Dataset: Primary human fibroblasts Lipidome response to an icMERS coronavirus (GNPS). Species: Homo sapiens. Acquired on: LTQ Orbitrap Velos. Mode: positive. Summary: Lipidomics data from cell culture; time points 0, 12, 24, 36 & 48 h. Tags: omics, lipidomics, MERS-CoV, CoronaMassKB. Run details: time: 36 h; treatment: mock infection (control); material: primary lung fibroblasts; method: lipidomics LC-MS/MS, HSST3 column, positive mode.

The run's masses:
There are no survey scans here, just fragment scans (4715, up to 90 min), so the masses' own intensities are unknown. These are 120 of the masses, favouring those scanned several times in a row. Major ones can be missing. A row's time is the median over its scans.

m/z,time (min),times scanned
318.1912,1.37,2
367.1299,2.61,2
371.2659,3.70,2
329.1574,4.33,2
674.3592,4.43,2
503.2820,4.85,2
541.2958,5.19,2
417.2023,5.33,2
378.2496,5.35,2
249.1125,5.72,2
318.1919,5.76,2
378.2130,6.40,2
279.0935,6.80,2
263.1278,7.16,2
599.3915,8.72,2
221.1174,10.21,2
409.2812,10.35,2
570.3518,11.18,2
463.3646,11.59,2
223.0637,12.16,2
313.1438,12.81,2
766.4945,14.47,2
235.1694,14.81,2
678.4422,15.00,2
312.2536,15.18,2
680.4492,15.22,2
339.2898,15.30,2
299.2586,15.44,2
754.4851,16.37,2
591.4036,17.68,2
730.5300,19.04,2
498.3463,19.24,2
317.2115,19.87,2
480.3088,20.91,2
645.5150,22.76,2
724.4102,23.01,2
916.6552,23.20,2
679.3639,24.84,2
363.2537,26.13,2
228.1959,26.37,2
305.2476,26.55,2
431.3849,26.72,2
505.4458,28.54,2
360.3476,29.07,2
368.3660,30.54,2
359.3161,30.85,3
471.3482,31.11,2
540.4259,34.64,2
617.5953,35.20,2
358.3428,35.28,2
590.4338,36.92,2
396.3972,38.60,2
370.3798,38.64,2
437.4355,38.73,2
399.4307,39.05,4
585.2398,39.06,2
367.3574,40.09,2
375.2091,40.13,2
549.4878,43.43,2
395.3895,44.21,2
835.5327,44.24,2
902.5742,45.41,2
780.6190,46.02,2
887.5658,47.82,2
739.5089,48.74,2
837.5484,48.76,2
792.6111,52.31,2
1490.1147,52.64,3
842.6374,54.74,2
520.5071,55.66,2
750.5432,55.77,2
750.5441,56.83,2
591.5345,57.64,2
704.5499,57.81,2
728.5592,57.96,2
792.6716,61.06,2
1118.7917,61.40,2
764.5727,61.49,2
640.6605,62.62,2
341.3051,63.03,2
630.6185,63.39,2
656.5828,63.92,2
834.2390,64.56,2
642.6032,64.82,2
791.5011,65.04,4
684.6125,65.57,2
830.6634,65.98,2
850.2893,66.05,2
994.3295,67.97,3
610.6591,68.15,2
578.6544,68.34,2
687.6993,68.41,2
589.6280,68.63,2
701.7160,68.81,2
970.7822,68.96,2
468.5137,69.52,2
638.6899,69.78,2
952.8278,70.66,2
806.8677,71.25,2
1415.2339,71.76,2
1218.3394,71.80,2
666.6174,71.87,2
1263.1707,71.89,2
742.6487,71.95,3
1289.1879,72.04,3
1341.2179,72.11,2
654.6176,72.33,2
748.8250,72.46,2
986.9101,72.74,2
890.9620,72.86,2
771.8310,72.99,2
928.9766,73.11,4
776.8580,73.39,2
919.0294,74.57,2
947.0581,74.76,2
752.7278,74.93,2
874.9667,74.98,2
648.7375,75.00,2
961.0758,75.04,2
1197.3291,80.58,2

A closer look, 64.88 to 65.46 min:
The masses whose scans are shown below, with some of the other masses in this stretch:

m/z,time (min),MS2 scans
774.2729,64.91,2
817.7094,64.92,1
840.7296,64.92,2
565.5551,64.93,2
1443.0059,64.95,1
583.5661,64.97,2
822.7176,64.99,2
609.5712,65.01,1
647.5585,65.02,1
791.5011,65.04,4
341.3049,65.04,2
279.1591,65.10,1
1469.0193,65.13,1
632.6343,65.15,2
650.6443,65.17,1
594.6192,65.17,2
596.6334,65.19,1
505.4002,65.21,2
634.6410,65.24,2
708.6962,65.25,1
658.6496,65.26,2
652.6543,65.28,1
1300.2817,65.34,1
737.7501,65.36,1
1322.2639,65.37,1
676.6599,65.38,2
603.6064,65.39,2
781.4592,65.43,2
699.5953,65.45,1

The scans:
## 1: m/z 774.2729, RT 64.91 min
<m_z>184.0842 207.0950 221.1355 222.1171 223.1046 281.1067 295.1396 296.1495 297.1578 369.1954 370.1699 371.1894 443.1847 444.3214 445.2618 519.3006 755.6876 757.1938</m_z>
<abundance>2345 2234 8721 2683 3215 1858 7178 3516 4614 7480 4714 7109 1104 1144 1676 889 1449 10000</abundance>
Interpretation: Reads as siloxane background ion. A better scan would help confirm this.

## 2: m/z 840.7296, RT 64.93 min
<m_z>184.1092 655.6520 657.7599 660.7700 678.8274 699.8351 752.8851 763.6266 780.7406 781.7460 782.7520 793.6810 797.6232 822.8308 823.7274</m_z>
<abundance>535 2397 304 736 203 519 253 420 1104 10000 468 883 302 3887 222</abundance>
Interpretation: Tentative composition C50H98NO8+. Some main peaks are unassigned, so the spectrum may be mixed.

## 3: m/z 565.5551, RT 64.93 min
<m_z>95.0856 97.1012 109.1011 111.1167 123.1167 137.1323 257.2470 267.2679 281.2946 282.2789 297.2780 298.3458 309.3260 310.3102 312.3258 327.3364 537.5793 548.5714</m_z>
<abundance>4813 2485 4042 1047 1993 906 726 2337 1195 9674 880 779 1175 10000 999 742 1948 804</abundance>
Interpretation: By mass alone: 137.1323 C10H17+, 123.1167 C9H15+, 111.1167 C8H15+, 109.1011 C8H13+, 97.1012 C7H13+, 95.0856 C7H11+.

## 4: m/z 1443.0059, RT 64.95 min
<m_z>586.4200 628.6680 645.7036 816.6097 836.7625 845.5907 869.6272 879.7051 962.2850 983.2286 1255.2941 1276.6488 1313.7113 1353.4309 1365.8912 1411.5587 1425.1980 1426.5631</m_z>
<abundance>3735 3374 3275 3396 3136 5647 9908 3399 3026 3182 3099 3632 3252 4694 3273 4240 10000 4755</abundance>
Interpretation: Tentative composition C79H146NO17P2+. A better scan would help confirm this. Some main peaks are unassigned, so the spectrum may be mixed.

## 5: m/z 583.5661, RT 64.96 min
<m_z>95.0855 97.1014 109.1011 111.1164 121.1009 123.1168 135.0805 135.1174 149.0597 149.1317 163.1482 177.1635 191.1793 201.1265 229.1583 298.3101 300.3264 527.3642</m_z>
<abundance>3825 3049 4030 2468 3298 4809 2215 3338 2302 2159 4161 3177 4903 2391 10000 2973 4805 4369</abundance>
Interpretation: Candidate ion formulas, none certain: C37H75O4+, score 0.62. Top candidate: [M+H]+ of C37H74O4. Assuming C37H75O4+: fragment formulas: 191.1793 C14H23+, 177.1635 C13H21+, 163.1482 C12H19+, 149.1317 C11H17+, 135.1174 C10H15+, 135.0805 C9H11O+, 123.1168 C9H15+, 121.1009 C9H13+, 111.1164 C8H15+, 109.1011 C8H13+, 97.1014 C7H13+, 95.0855 C7H11+.

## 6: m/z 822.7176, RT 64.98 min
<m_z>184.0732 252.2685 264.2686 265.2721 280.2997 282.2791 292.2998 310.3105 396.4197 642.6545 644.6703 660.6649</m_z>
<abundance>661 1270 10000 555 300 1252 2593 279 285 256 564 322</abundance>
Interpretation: Tentatively the lipid HexCer 44:1;O2 (C50H97NO8, [M+H-H2O]+).
Fragment ions:
- m/z 252.2685 C17H34N+
- m/z 264.2686 C18H34N+
- m/z 282.2791 C18H36NO+
- m/z 292.2998 C20H38N+
- m/z 644.6703 C44H86NO+

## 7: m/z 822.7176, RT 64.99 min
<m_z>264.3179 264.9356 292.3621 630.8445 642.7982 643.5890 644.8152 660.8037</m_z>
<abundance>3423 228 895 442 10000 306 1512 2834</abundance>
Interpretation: Ion formula C50H96NO7+; adduct and structure open. A better scan would help confirm this. Some main peaks are unassigned, so the spectrum may be mixed.

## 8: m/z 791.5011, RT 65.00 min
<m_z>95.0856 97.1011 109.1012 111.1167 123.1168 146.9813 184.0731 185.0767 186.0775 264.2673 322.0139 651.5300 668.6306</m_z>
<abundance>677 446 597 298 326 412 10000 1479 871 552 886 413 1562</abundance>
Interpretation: By mass alone: 109.1012 C8H13+, 95.0856 C7H11+.

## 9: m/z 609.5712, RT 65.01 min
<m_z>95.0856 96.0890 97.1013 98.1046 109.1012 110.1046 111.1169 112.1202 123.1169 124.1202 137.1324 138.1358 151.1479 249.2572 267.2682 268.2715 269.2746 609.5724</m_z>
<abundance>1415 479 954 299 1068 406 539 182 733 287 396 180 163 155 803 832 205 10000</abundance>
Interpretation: Tentative composition C39H75O4+. The selected precursor is its M+2 isotope peak.

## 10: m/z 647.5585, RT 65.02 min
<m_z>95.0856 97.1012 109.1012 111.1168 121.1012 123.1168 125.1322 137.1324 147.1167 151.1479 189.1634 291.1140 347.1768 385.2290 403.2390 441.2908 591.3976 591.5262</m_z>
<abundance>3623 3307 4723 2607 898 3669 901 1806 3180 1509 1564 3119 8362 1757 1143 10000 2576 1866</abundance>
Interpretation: Tentative composition C39H76NaO5+. Another ion of the same compound would help confirm this.

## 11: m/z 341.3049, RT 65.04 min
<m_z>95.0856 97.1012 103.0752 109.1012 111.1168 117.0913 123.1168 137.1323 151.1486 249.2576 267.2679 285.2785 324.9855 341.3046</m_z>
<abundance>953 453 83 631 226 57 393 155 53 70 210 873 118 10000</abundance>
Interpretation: Likely the lipid MG 18:0 (C21H42O4, [M+H-H2O]+).
Fragment ions:
- m/z 95.0856 C7H11+
- m/z 97.1012 C7H13+
- m/z 103.0752 C5H11O2+
- m/z 109.1012 C8H13+
- m/z 111.1168 C8H15+
- m/z 117.0913 C6H13O2+
- m/z 123.1168 C9H15+
- m/z 137.1323 C10H17+
- m/z 151.1486 C11H19+
- m/z 249.2576 C18H33+ (C3H8O3 lost)
- m/z 267.2679 C18H35O+ (C3H6O2 lost)
- m/z 285.2785 C18H37O2+ (C3H4O lost)
- m/z 341.3046 C21H41O3+ (precursor)

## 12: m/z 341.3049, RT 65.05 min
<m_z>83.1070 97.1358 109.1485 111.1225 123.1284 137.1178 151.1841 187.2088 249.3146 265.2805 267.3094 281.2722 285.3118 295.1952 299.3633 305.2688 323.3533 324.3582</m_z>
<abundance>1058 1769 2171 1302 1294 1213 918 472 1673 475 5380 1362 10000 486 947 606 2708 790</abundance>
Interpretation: Tentative composition C21H41O3+. A better scan would help confirm this.

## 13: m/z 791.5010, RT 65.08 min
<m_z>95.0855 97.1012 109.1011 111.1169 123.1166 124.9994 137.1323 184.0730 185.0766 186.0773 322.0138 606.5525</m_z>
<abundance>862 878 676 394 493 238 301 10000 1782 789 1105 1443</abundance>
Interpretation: By mass alone: 109.1011 C8H13+, 97.1012 C7H13+, 95.0855 C7H11+.

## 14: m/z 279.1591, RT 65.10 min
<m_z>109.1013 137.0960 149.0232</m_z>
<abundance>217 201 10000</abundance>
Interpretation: Tentatively Dibutyl phthalate, CCCCOC(=O)c1ccccc1C(=O)OCCCC or a related isomer (C16H22O4, [M+H]+). Likely class: Benzene and substituted derivatives.
Fragment ions:
- m/z 149.0232 C8H5O3+

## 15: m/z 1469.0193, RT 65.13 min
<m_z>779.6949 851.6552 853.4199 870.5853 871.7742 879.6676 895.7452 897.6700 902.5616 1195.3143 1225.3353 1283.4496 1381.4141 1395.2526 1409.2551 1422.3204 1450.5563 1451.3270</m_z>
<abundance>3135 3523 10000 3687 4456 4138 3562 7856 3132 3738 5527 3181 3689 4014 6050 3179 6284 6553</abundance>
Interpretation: Tentative composition C81H146NO17P2+. The selected precursor is its M+2 isotope peak.

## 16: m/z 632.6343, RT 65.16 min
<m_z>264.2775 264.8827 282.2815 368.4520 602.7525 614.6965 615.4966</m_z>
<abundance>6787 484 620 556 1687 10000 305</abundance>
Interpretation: Ion formula C42H82NO2+; adduct and structure open. A better scan would help confirm this. Some main peaks are unassigned, so the spectrum may be mixed.

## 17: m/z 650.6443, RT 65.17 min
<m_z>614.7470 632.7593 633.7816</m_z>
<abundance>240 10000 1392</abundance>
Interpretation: Reads as inorganic or metal-containing ion.

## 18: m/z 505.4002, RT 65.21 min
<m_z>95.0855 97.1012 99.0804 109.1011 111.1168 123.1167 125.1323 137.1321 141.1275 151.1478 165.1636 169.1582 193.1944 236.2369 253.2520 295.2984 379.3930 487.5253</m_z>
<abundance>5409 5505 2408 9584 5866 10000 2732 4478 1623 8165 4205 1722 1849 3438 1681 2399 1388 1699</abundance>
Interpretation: Candidate ion formulas, none certain: C30H53N2O4+, score 0.61. Top candidate: [M+H]+ of C30H52N2O4. Assuming C30H53N2O4+: assigned ions: 379.3930 C26H51O+, 295.2984 C20H39O+, 253.2520 C17H33O+, 236.2369 C16H30N+, 193.1944 C14H25+, 169.1582 C11H21O+, 165.1636 C12H21+, 151.1478 C11H19+, 141.1275 C9H17O+, 137.1321 C10H17+, 125.1323 C9H17+, 123.1167 C9H15+, 111.1168 C8H15+, 109.1011 C8H13+, 99.0804 C6H11O+, 97.1012 C7H13+, 95.0855 C7H11+.

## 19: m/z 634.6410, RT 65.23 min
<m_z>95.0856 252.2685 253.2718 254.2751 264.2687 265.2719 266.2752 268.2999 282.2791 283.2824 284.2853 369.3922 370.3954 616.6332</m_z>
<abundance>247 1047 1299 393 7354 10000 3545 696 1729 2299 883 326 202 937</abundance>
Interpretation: Reads as inorganic or metal-containing ion. A better scan would help confirm this.

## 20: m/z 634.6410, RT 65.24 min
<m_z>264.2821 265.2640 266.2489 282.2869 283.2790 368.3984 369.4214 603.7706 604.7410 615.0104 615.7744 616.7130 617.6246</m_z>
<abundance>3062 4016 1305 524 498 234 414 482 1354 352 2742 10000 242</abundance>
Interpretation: Tentative composition C42H82NO2+. The selected precursor is its M+2 isotope peak.

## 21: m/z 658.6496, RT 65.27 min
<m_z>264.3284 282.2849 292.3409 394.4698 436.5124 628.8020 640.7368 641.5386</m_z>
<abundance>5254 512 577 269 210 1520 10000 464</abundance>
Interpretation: Ion formula C44H84NO2+; adduct and structure open. A better scan would help confirm this. Some main peaks are unassigned, so the spectrum may be mixed.

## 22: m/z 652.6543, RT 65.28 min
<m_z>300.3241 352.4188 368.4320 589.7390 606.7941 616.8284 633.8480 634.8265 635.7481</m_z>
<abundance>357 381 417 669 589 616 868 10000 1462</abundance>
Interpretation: Reads as inorganic or metal-containing ion. A better scan would help confirm this.

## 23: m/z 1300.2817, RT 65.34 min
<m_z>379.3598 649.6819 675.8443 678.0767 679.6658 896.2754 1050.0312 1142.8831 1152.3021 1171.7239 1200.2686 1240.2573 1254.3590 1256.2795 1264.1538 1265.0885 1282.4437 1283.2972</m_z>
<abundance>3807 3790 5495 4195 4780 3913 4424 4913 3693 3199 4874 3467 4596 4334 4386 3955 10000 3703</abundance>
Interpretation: Tentative composition C84H167N2O6+. Another ion of the same compound would help confirm this. Some main peaks are unassigned, so the spectrum may be mixed.

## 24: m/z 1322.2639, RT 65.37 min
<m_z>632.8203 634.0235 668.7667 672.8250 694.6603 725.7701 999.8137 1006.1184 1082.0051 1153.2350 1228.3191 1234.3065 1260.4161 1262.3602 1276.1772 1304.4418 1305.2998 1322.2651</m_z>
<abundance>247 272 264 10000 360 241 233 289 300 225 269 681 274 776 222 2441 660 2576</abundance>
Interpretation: Tentative composition C84H166N2NaO6+. Another ion of the same compound would help confirm this. Some main peaks are unassigned, so the spectrum may be mixed.

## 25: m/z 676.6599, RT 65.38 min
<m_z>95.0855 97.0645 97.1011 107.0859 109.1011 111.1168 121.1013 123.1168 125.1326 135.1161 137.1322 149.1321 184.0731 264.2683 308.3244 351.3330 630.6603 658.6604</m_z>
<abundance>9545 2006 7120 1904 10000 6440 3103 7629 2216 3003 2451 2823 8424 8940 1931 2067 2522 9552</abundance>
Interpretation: By mass alone: 149.1321 C11H17+, 137.1322 C10H17+, 135.1161 C10H15+, 125.1326 C9H17+, 123.1168 C9H15+, 121.1013 C9H13+, 111.1168 C8H15+, 109.1011 C8H13+, 107.0859 C8H11+, 97.1011 C7H13+, 95.0855 C7H11+.

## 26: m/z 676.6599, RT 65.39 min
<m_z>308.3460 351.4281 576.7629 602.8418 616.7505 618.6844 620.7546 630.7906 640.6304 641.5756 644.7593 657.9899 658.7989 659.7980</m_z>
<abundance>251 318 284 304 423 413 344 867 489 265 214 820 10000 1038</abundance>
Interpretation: Reads as inorganic or metal-containing ion.

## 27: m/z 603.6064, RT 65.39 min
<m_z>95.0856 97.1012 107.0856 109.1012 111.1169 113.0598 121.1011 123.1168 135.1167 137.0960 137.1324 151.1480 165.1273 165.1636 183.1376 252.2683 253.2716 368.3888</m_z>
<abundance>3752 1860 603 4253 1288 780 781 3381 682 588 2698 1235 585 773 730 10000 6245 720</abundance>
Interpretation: By mass alone: 165.1636 C12H21+, 151.1480 C11H19+, 137.1324 C10H17+, 135.1167 C10H15+, 123.1168 C9H15+, 121.1011 C9H13+, 111.1169 C8H15+, 109.1012 C8H13+, 107.0856 C8H11+, 97.1012 C7H13+, 95.0856 C7H11+.

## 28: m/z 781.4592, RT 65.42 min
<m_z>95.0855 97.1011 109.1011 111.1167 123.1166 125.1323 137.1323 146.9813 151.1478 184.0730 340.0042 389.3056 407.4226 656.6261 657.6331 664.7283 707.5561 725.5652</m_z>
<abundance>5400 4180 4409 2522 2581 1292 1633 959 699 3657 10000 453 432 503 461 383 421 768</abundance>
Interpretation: By mass alone: 151.1478 C11H19+, 137.1323 C10H17+, 125.1323 C9H17+, 123.1166 C9H15+, 111.1167 C8H15+, 109.1011 C8H13+, 97.1011 C7H13+, 95.0855 C7H11+.

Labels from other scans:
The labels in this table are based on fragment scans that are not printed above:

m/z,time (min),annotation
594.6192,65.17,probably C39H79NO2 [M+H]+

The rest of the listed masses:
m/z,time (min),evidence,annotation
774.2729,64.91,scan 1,probably a siloxane background ion
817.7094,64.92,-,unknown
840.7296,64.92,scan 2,tentatively C50H98NO8+ (the spectrum may be mixed)
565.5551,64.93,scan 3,unknown
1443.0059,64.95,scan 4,tentatively C79H146NO17P2+ (the spectrum may be mixed)
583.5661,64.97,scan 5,unknown
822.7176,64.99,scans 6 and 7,"tentatively HexCer 44:1;O2, C50H97NO8 [M+H-H2O]+"
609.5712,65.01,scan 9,perhaps an isotope peak of C39H75O4+
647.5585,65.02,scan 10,tentatively C39H76NaO5+
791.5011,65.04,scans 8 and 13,unknown
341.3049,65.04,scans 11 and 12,"likely MG 18:0, C21H42O4 [M+H-H2O]+"
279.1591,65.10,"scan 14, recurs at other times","tentatively Dibutyl phthalate or an isomer, C16H22O4 [M+H]+, usually a lab contaminant (perhaps background, or a peak's tail)"
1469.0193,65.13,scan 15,perhaps an isotope peak of C81H146NO17P2+
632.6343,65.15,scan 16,probably C42H82NO2+ (the spectrum may be mixed)
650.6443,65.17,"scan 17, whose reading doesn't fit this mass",unknown
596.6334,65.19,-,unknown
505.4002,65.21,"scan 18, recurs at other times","unknown (perhaps background, or a peak's tail)"
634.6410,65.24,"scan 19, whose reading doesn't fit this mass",unknown
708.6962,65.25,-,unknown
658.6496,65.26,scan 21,probably C44H84NO2+ (the spectrum may be mixed)
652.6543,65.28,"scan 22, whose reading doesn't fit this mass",unknown
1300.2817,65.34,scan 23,tentatively C84H167N2O6+ (the spectrum may be mixed)
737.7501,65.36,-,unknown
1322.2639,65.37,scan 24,tentatively C84H166N2NaO6+ (the spectrum may be mixed)
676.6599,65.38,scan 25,unknown
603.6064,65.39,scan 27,unknown
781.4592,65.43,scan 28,unknown
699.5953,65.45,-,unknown